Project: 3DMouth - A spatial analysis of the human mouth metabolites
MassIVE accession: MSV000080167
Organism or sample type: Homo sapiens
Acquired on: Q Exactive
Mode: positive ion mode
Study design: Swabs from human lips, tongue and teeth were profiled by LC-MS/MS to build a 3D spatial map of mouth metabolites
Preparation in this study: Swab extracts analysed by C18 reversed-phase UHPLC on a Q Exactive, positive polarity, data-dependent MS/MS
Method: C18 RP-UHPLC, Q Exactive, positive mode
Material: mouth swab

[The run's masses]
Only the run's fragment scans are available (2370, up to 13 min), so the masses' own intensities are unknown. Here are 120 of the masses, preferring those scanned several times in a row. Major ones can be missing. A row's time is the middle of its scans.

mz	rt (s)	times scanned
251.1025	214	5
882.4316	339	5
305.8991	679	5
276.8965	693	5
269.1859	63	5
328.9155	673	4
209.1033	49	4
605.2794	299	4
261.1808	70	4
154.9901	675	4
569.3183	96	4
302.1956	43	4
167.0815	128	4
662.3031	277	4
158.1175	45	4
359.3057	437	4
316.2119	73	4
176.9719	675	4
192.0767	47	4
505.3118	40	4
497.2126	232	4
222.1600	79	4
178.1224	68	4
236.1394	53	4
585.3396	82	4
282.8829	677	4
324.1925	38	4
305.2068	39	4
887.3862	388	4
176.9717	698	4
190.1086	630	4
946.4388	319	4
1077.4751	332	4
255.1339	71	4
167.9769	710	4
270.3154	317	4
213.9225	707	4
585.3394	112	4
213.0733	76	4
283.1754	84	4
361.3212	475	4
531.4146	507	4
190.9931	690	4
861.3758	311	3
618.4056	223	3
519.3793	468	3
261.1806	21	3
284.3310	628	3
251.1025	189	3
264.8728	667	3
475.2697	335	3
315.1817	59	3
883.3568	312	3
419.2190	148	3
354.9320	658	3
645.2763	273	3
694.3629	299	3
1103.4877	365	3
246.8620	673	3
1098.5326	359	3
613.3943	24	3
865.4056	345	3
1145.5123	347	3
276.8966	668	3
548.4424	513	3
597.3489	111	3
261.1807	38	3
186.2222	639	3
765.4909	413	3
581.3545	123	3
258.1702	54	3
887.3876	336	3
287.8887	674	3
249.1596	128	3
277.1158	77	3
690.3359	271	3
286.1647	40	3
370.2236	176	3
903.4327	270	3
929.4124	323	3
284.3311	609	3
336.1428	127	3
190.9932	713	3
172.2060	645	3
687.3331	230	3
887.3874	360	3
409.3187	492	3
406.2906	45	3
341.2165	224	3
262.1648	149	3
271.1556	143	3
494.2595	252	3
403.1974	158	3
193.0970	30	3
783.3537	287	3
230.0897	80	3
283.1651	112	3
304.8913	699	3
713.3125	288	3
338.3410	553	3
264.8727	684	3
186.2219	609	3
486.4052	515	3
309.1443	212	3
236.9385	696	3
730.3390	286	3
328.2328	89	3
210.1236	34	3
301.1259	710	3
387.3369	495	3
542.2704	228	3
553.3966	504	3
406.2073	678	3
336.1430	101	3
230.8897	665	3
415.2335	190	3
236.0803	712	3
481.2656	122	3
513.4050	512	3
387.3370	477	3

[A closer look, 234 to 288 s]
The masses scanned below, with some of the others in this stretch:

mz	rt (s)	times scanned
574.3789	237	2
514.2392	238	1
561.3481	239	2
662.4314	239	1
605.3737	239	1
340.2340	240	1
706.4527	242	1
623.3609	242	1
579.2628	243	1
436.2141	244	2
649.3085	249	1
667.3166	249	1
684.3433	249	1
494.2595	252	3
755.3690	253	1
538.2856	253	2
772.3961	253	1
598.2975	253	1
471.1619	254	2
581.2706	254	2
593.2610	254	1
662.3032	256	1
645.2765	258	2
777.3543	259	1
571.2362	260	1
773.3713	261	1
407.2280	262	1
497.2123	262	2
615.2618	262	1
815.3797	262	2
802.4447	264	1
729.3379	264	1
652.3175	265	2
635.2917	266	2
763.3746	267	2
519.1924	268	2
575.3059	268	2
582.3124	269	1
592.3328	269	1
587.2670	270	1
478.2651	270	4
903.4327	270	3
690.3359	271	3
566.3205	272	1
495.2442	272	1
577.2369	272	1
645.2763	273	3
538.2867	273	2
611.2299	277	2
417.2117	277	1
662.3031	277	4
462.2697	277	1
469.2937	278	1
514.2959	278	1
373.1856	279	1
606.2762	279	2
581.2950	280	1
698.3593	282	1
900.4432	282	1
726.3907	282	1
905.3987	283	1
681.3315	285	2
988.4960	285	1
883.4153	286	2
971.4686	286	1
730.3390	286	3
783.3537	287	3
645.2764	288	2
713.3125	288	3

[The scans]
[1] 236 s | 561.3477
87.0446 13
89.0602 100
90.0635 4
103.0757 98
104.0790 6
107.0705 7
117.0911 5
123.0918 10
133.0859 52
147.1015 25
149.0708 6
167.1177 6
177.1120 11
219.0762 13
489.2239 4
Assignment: C25H53O13+; most likely C25H52O13 as [M+H]+. No structure assigned. (p = 0.98). Likely class: Organooxygen compounds.
Possible structures for C25H52O13 [M+H]+ (probability): COCCOCCOCCOCCOCCOCCOCCOCCOCCOCCOCCOCCO 0.52 | not listed 0.48
Assigned peaks: 87.0446: C4H7O2+ | 89.0602: C4H9O2+ | 103.0757: C5H11O2+ | 107.0705: C4H11O3+ | 117.0911: C6H13O2+ | 133.0859: C6H13O3+ | 147.1015: C7H15O3+ | 177.1120: C8H17O4+

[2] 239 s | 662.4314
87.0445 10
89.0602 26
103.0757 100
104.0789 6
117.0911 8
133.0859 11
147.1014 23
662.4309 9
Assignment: C30H64NO14+; most likely C30H60O14 as [M+NH4]+. No structure assigned. (p = 0.98).
Assigned peaks: 87.0445: C4H7O2+ | 89.0602: C4H9O2+ | 103.0757: C5H11O2+ | 117.0911: C6H13O2+ | 133.0859: C6H13O3+ | 147.1014: C7H15O3+ | 662.4309: C30H64NO14+ (precursor)

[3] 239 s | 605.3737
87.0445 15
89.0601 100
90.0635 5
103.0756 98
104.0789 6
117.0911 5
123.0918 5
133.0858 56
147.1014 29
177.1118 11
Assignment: Ion formula C27H57O14+; adduct and structure open. (p = 0.98).
Assigned peaks: 87.0445: C4H7O2+ | 89.0601: C4H9O2+ | 103.0756: C5H11O2+ | 117.0911: C6H13O2+ | 133.0858: C6H13O3+ | 147.1014: C7H15O3+ | 177.1118: C8H17O4+

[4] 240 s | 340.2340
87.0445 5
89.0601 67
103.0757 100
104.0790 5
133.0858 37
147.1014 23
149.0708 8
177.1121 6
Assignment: Ion formula C15H34NO7+; adduct and structure open. (p = 0.96). Likely class: Organooxygen compounds.
Possible structures for C15H33NO7 [M+H]+ (probability): COCCOCCOCCOCCOCCOCCOCCN 0.11 | not listed 0.89
Assigned peaks: 87.0445: C4H7O2+ | 89.0601: C4H9O2+ | 103.0757: C5H11O2+ | 133.0858: C6H13O3+ | 147.1014: C7H15O3+ (loss of C8H19NO4) | 177.1121: C8H17O4+ (loss of C7H17NO3)

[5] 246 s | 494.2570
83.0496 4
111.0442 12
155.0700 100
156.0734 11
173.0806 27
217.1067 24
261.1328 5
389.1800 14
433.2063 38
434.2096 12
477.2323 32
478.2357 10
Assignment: C22H40NO11+; most likely C22H36O11 as [M+NH4]+. No structure assigned. (p = 0.99). Likely class: Carboxylic acids and derivatives.
Assigned peaks: 83.0496: C5H7O+ | 111.0442: C6H7O2+ | 217.1067: C10H17O5+ | 261.1328: C12H21O6+ | 389.1800: C18H29O9+ (loss of C4H11NO2) | 433.2063: C20H33O10+ (loss of C2H7NO) | 477.2323: C22H37O11+ (loss of NH3)

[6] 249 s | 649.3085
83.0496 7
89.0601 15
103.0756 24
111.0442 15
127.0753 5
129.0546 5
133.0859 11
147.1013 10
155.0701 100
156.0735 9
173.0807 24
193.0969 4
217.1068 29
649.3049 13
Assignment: Ion formula C30H49O15+; adduct and structure open. Another ion of the same compound would help confirm this. (p = 0.94).
Assigned peaks: 83.0496: C5H7O+ | 89.0601: C4H9O2+ | 103.0756: C5H11O2+ | 111.0442: C6H7O2+ | 127.0753: C7H11O2+ | 129.0546: C6H9O3+ | 133.0859: C6H13O3+ | 147.1013: C7H15O3+ | 217.1068: C10H17O5+ | 649.3049: C30H49O15+ (precursor)

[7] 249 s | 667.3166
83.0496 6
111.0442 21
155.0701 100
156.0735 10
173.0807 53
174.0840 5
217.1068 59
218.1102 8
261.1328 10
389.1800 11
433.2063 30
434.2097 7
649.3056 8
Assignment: C30H51O16+; most likely C30H50O16 as [M+H]+. No structure assigned. (p = 0.97).
Assigned peaks: 83.0496: C5H7O+ | 111.0442: C6H7O2+ | 217.1068: C10H17O5+ | 261.1328: C12H21O6+ | 389.1800: C18H29O9+ | 433.2063: C20H33O10+ | 649.3056: C30H49O15+ (loss of H2O)

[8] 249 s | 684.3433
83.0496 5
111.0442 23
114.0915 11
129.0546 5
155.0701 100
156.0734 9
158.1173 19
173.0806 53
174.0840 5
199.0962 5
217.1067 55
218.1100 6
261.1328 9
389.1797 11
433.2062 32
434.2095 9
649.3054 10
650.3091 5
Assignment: Elutes with scan 7, and together they fit one molecule, C30H50O16, as [M+H]+ there and [M+NH4]+ here. That would make the ion C30H54NO16+.
Assigned peaks: 83.0496: C5H7O+ | 111.0442: C6H7O2+ | 129.0546: C6H9O3+ | 158.1173: C8H16NO2+ | 199.0962: C10H15O4+ | 217.1067: C10H17O5+ | 261.1328: C12H21O6+ | 389.1797: C18H29O9+ | 433.2062: C20H33O10+ | 649.3054: C30H49O15+ (loss of H2O + NH3)

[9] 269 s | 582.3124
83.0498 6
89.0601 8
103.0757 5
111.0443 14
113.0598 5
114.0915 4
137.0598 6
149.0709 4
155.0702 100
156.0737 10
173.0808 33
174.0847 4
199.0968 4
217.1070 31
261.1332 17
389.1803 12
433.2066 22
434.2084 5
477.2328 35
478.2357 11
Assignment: Ion formula probably C26H48NO13+. (p = 0.54).
Assigned peaks: 83.0498: C5H7O+ | 89.0601: C4H9O2+ | 103.0757: C5H11O2+ | 111.0443: C6H7O2+ | 113.0598: C6H9O2+ | 137.0598: C8H9O2+ | 199.0968: C10H15O4+ | 217.1070: C10H17O5+ | 261.1332: C12H21O6+ | 389.1803: C18H29O9+ (loss of C8H19NO4) | 433.2066: C20H33O10+ (loss of C6H15NO3) | 477.2328: C22H37O11+ (loss of C4H11NO2)

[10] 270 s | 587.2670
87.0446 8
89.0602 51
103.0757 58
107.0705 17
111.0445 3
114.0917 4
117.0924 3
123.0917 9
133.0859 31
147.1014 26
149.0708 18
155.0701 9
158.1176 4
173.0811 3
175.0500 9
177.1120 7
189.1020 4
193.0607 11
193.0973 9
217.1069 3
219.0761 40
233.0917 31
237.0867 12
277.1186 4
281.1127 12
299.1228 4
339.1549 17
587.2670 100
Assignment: Ion formula probably C26H44NaO13+. Another ion of the same compound would help confirm this. (p = 0.50).
Assigned peaks: 87.0446: C4H7O2+ | 89.0602: C4H9O2+ | 103.0757: C5H11O2+ | 107.0705: C4H11O3+ | 111.0445: C6H7O2+ | 117.0924: C6H13O2+ | 133.0859: C6H13O3+ | 147.1014: C7H15O3+ | 177.1120: C8H17O4+ | 587.2670: C26H44NaO13+ (precursor)

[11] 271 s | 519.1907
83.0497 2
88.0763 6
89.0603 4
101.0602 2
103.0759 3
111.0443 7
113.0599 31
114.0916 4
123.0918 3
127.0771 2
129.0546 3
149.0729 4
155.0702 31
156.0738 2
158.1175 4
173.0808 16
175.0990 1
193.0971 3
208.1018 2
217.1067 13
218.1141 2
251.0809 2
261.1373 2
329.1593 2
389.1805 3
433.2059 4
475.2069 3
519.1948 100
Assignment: Fragments with one fitting formula: 127.0771 C7H11O2+, 89.0603 C4H9O2+, 88.0763 C4H10NO+.

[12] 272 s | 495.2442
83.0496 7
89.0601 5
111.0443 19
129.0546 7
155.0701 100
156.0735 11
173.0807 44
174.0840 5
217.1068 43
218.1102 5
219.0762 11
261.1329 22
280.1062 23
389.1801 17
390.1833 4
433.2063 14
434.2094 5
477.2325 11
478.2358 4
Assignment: Ion formula probably C22H39O12+. Another ion of the same compound would help confirm this. (p = 0.55).
Assigned peaks: 83.0496: C5H7O+ | 89.0601: C4H9O2+ | 111.0443: C6H7O2+ | 129.0546: C6H9O3+ | 217.1068: C10H17O5+ | 261.1329: C12H21O6+ | 389.1801: C18H29O9+ (loss of C4H10O3) | 433.2063: C20H33O10+ (loss of C2H6O2) | 477.2325: C22H37O11+ (loss of H2O)

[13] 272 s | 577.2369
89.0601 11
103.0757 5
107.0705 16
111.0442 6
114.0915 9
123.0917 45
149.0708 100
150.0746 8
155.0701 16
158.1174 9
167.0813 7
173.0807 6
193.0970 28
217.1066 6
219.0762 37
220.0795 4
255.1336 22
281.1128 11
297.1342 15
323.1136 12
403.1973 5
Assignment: Fragments with one fitting formula: 107.0705 C4H11O3+, 89.0601 C4H9O2+.

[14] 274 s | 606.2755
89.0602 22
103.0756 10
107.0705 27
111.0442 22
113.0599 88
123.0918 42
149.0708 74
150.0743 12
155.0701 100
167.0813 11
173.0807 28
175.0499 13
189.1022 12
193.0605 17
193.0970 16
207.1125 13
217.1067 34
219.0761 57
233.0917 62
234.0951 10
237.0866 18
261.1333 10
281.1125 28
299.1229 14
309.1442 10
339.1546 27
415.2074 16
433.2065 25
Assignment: Ion formula probably C25H45NNaO14+. Another ion of the same compound would help confirm this. (p = 0.73).
Assigned peaks: 89.0602: C4H9O2+ | 103.0756: C5H11O2+ | 107.0705: C4H11O3+ | 111.0442: C6H7O2+ | 113.0599: C6H9O2+

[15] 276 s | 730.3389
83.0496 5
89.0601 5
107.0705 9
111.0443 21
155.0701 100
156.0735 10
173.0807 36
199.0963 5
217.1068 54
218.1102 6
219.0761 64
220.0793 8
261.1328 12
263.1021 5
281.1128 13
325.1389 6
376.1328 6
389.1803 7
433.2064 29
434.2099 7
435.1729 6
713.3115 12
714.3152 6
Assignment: Neutral losses: NH3 to 713.3115. Fragments with one fitting formula: 107.0705 C4H11O3+, 89.0601 C4H9O2+.

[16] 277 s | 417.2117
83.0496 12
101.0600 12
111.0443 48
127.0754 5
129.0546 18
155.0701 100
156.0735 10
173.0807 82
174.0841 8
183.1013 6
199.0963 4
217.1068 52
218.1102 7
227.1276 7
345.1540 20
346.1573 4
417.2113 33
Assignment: C20H33O9+; most likely C20H32O9 as [M+H]+. No structure assigned. (p = 0.73).
Possible structures for C20H32O9 [M+H]+ (probability): O=C1CCCCC(=O)OCCOCCOC(=O)CCCCC(=O)OCCCCO1 (in silico) 0.12 | CC1CCOC(=O)CCCCC(=O)OCCOCCOC(=O)CCCCC(=O)O1 (in silico) 0.03 | not listed 0.85
Assigned peaks: 83.0496: C5H7O+ | 101.0600: C5H9O2+ | 111.0443: C6H7O2+ | 127.0754: C7H11O2+ | 129.0546: C6H9O3+ | 183.1013: C10H15O3+ | 199.0963: C10H15O4+ | 217.1068: C10H17O5+ | 227.1276: C12H19O4+ (loss of C8H14O5) | 345.1540: C16H25O8+ (loss of C4H8O) | 417.2113: C20H33O9+ (precursor)

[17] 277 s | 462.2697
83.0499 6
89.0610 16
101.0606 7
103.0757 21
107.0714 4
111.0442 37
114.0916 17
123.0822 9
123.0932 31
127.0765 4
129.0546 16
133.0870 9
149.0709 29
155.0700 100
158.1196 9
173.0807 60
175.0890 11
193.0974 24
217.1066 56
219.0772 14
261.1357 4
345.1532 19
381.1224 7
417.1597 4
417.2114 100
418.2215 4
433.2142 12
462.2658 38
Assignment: Ion formula probably C22H40NO9+. The call may need more than this one scan. (p = 0.58).
Assigned peaks: 83.0499: C5H7O+ | 89.0610: C4H9O2+ | 101.0606: C5H9O2+ | 103.0757: C5H11O2+ | 107.0714: C4H11O3+ | 111.0442: C6H7O2+ | 123.0822: C8H11O+ | 127.0765: C7H11O2+ | 129.0546: C6H9O3+ | 133.0870: C6H13O3+ | 158.1196: C8H16NO2+ | 217.1066: C10H17O5+ | 261.1357: C12H21O6+ | 345.1532: C16H25O8+ (loss of C6H15NO) | 417.2114: C20H33O9+ (loss of C2H7N) | 462.2658: C22H40NO9+ (precursor)

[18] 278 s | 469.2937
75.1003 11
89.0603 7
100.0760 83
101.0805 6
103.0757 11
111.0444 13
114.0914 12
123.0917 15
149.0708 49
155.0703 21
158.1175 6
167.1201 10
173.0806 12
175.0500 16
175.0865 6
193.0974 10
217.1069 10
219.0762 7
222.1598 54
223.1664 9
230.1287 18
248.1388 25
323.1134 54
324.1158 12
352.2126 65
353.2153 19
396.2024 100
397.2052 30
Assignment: C25H37N6O3+; most likely C25H36N6O3 as [M+H]+. No structure assigned. (p = 0.81).
Assigned peaks: 100.0760: C5H10NO+ | 103.0757: C5H11O2+ | 111.0444: C6H7O2+ | 114.0914: C6H12NO+ | 123.0917: C7H11N2+ | 149.0708: C8H9N2O+ | 158.1175: C8H16NO2+ | 167.1201: C9H15N2O+ | 175.0500: C9H7N2O2+ | 175.0865: C10H11N2O+ | 193.0974: C10H13N2O2+ | 219.0762: C11H11N2O3+ | 222.1598: C12H20N3O+ | 223.1664: C10H19N6+ | 230.1287: C13H16N3O+ | 248.1388: C13H18N3O2+ | 352.2126: C20H26N5O+ (loss of C5H11NO2) | 396.2024: C21H26N5O3+ (loss of C4H11N)

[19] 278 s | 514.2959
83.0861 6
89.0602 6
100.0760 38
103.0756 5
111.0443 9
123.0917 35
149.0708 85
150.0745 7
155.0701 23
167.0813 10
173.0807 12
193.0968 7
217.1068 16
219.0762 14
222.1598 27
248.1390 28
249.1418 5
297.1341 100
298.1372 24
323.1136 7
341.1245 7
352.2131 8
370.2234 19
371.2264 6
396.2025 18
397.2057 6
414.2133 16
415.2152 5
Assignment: Fragments with one fitting formula: 89.0602 C4H9O2+, 83.0861 C6H11+.

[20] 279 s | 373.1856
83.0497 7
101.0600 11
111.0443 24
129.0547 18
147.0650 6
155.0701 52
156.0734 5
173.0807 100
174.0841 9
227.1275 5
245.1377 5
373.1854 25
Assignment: C18H29O8+; most likely C18H28O8 as [M+H]+. No structure assigned. (p = 0.87).
Possible structures for C18H28O8 [M+H]+ (probability): O=C1CCCCC(=O)OCCOC(=O)CCCCC(=O)OCCCCO1 (in silico) 0.12 | O=C1CCCCC(=O)OCCCCOC(=O)CCC(=O)OCCCCO1 (in silico) 0.03 | not listed 0.85
Assigned peaks: 83.0497: C5H7O+ | 101.0600: C5H9O2+ | 111.0443: C6H7O2+ | 129.0547: C6H9O3+ | 147.0650: C6H11O4+ | 227.1275: C12H19O4+ (loss of C6H10O4) | 245.1377: C12H21O5+ (loss of C6H8O3) | 373.1854: C18H29O8+ (precursor)

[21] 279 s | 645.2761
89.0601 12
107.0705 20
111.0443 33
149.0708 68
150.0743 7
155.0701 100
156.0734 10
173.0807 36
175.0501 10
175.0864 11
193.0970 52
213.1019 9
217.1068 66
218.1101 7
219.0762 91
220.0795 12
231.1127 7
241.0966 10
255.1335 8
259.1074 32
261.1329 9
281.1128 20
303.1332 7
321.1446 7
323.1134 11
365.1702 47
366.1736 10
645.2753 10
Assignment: Fragments with one fitting formula: 107.0705 C4H11O3+, 89.0601 C4H9O2+.

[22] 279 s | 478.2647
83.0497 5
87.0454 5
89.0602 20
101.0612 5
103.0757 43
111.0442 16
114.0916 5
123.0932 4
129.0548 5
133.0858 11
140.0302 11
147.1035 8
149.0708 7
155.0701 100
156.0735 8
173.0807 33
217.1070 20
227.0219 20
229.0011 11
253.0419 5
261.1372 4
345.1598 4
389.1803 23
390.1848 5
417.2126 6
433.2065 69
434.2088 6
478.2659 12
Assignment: C22H40NO10+; most likely C22H36O10 as [M+NH4]+. No structure assigned. This scan alone may not settle the call. (p = 0.84).
Assigned peaks: 83.0497: C5H7O+ | 87.0454: C4H7O2+ | 89.0602: C4H9O2+ | 101.0612: C5H9O2+ | 103.0757: C5H11O2+ | 111.0442: C6H7O2+ | 129.0548: C6H9O3+ | 133.0858: C6H13O3+ | 147.1035: C7H15O3+ | 217.1070: C10H17O5+ | 389.1803: C18H29O9+ (loss of C4H11NO) | 417.2126: C20H33O9+ (loss of C2H7NO) | 433.2065: C20H33O10+ (loss of C2H7N) | 478.2659: C22H40NO10+ (precursor)

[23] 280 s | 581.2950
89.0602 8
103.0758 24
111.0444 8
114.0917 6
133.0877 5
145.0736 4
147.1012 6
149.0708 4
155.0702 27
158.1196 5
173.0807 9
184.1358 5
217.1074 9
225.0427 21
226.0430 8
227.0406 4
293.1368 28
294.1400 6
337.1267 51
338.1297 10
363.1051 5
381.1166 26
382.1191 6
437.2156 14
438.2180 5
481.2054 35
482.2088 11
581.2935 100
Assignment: Fragments with one fitting formula: 158.1196 C8H16NO2+, 89.0602 C4H9O2+. Often a marker: 89.0602 (polyethylene glycol unit); isomers are possible.

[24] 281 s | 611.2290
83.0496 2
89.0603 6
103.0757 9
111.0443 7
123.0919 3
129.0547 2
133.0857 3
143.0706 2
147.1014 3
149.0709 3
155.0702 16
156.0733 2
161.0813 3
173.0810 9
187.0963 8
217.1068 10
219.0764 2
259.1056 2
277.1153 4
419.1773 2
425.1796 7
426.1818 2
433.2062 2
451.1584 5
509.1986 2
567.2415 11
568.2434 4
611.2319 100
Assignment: Neutral losses: CO2 to 567.2415. Fragments with one fitting formula: 89.0603 C4H9O2+. Often a marker: 89.0603 (polyethylene glycol unit); isomers are possible. Candidate ion formulas, none certain: C24H39N2O16+, score 0.20.

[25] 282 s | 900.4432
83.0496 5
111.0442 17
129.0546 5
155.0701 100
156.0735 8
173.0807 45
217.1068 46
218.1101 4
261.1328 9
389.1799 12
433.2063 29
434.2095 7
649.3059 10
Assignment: C40H70NO21+; most likely C40H66O21 as [M+NH4]+. No structure assigned. (p = 0.85).
Assigned peaks: 83.0496: C5H7O+ | 111.0442: C6H7O2+ | 129.0546: C6H9O3+ | 217.1068: C10H17O5+ | 261.1328: C12H21O6+ | 649.3059: C30H49O15+

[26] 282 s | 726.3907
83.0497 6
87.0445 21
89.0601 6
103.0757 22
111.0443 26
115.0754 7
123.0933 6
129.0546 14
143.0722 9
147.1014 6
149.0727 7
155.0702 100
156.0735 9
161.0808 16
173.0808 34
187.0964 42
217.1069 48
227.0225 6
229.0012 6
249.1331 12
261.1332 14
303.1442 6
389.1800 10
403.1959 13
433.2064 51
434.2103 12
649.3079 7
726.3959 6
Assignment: Fragments with one fitting formula: 123.0933 C7H11N2+, 89.0601 C4H9O2+, 87.0445 C4H7O2+.

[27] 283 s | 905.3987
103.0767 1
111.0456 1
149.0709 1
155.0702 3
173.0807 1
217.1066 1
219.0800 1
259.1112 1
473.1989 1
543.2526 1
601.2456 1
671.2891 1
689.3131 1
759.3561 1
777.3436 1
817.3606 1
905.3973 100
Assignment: Elutes with scan 25, and together they fit one molecule, C40H66O21, as [M+NH4]+ there and [M+Na]+ here. That would make the ion C40H66NaO21+.
Assigned peaks: 103.0767: C5H11O2+ | 111.0456: C6H7O2+ | 543.2526: C28H40NaO9+ | 689.3131: C25H53O21+ | 905.3973: C40H66NaO21+ (precursor)

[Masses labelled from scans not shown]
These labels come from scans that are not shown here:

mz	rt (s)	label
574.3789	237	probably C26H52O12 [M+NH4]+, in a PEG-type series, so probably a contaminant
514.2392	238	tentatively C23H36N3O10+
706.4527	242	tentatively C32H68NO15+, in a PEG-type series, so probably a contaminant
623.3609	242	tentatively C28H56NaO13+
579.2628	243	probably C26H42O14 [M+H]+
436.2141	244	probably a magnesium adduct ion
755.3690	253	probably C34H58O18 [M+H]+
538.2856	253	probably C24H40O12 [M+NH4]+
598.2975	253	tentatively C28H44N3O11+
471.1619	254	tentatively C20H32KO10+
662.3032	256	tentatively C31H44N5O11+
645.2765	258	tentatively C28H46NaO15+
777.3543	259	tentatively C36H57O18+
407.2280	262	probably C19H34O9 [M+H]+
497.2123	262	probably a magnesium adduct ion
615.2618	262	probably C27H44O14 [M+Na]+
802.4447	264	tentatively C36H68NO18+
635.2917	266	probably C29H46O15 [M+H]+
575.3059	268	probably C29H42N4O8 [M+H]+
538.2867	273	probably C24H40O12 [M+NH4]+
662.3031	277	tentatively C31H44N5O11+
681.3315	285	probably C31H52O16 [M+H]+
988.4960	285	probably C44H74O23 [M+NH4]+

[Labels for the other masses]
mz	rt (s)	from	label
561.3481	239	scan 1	probably C25H52O13 [M+H]+, in a PEG-type series, so probably a contaminant
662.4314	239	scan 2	probably C30H60O14 [M+NH4]+, in a PEG-type series, so probably a contaminant
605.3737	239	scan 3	C27H57O14+, in a PEG-type series, so probably a contaminant
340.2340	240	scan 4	C15H34NO7+
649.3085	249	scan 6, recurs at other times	probably C30H49O15+ (perhaps background, or a peak's tail)
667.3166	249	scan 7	probably C30H50O16 [M+H]+
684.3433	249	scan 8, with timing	probably [M+NH4]+ of the molecule that gives 667.3166 (C30H50O16)
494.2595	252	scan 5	probably C22H36O11 [M+NH4]+
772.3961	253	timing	probably [M+NH4]+ of the molecule that gives 755.3690 (C34H58O18)
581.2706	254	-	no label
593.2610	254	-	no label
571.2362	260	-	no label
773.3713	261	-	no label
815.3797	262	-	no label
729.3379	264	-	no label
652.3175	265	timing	probably [M+NH4]+ of the molecule that gives 635.2917 (C29H46O15)
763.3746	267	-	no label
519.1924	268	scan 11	no label
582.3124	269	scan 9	tentatively C26H48NO13+
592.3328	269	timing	probably [M+NH4]+ of the molecule that gives 575.3059 (C29H42N4O8)
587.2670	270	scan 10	tentatively C26H44NaO13+
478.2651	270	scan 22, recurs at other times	probably C22H36O10 [M+NH4]+ (perhaps background, or a peak's tail)
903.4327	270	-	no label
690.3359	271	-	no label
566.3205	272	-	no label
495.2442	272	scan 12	tentatively C22H39O12+
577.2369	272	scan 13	no label
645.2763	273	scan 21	no label
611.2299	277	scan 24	no label
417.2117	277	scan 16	probably C20H32O9 [M+H]+
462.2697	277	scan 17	tentatively C22H40NO9+
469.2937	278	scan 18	probably C25H36N6O3 [M+H]+
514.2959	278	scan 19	no label
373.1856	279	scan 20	probably C18H28O8 [M+H]+
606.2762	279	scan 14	tentatively C25H45NNaO14+
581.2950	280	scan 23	no label
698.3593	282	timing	probably [M+NH4]+ of the molecule that gives 681.3315 (C31H52O16)
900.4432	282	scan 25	probably C40H66O21 [M+NH4]+
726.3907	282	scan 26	no label
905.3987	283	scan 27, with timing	probably [M+Na]+ of the molecule that gives 900.4432 (C40H66O21)
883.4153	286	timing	probably [M+H]+ of the molecule that gives 900.4432 (C40H66O21)
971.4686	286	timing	probably [M+H]+ of the molecule that gives 988.4960 (C44H74O23)
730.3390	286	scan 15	no label
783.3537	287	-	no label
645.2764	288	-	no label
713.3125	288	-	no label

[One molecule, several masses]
- At 249 s, 2 masses probably come from one molecule, C30H50O16: 667.3166 [M+H]+ and 684.3433 [M+NH4]+.
- At 253 s, 2 masses probably come from one molecule, C34H58O18: 755.3690 [M+H]+ and 772.3961 [M+NH4]+.
- At 266 s, 2 masses probably come from one molecule, C29H46O15: 635.2917 [M+H]+ and 652.3175 [M+NH4]+.
- At 268 s, 2 masses probably come from one molecule, C29H42N4O8: 575.3059 [M+H]+ and 592.3328 [M+NH4]+.
- At 282 s, 3 masses probably come from one molecule, C40H66O21: 900.4432 [M+NH4]+, 883.4153 [M+H]+ and 905.3987 [M+Na]+.
- At 285 s, 2 masses probably come from one molecule, C31H52O16: 681.3315 [M+H]+ and 698.3593 [M+NH4]+.
- At 285 s, 2 masses probably come from one molecule, C44H74O23: 988.4960 [M+NH4]+ and 971.4686 [M+H]+.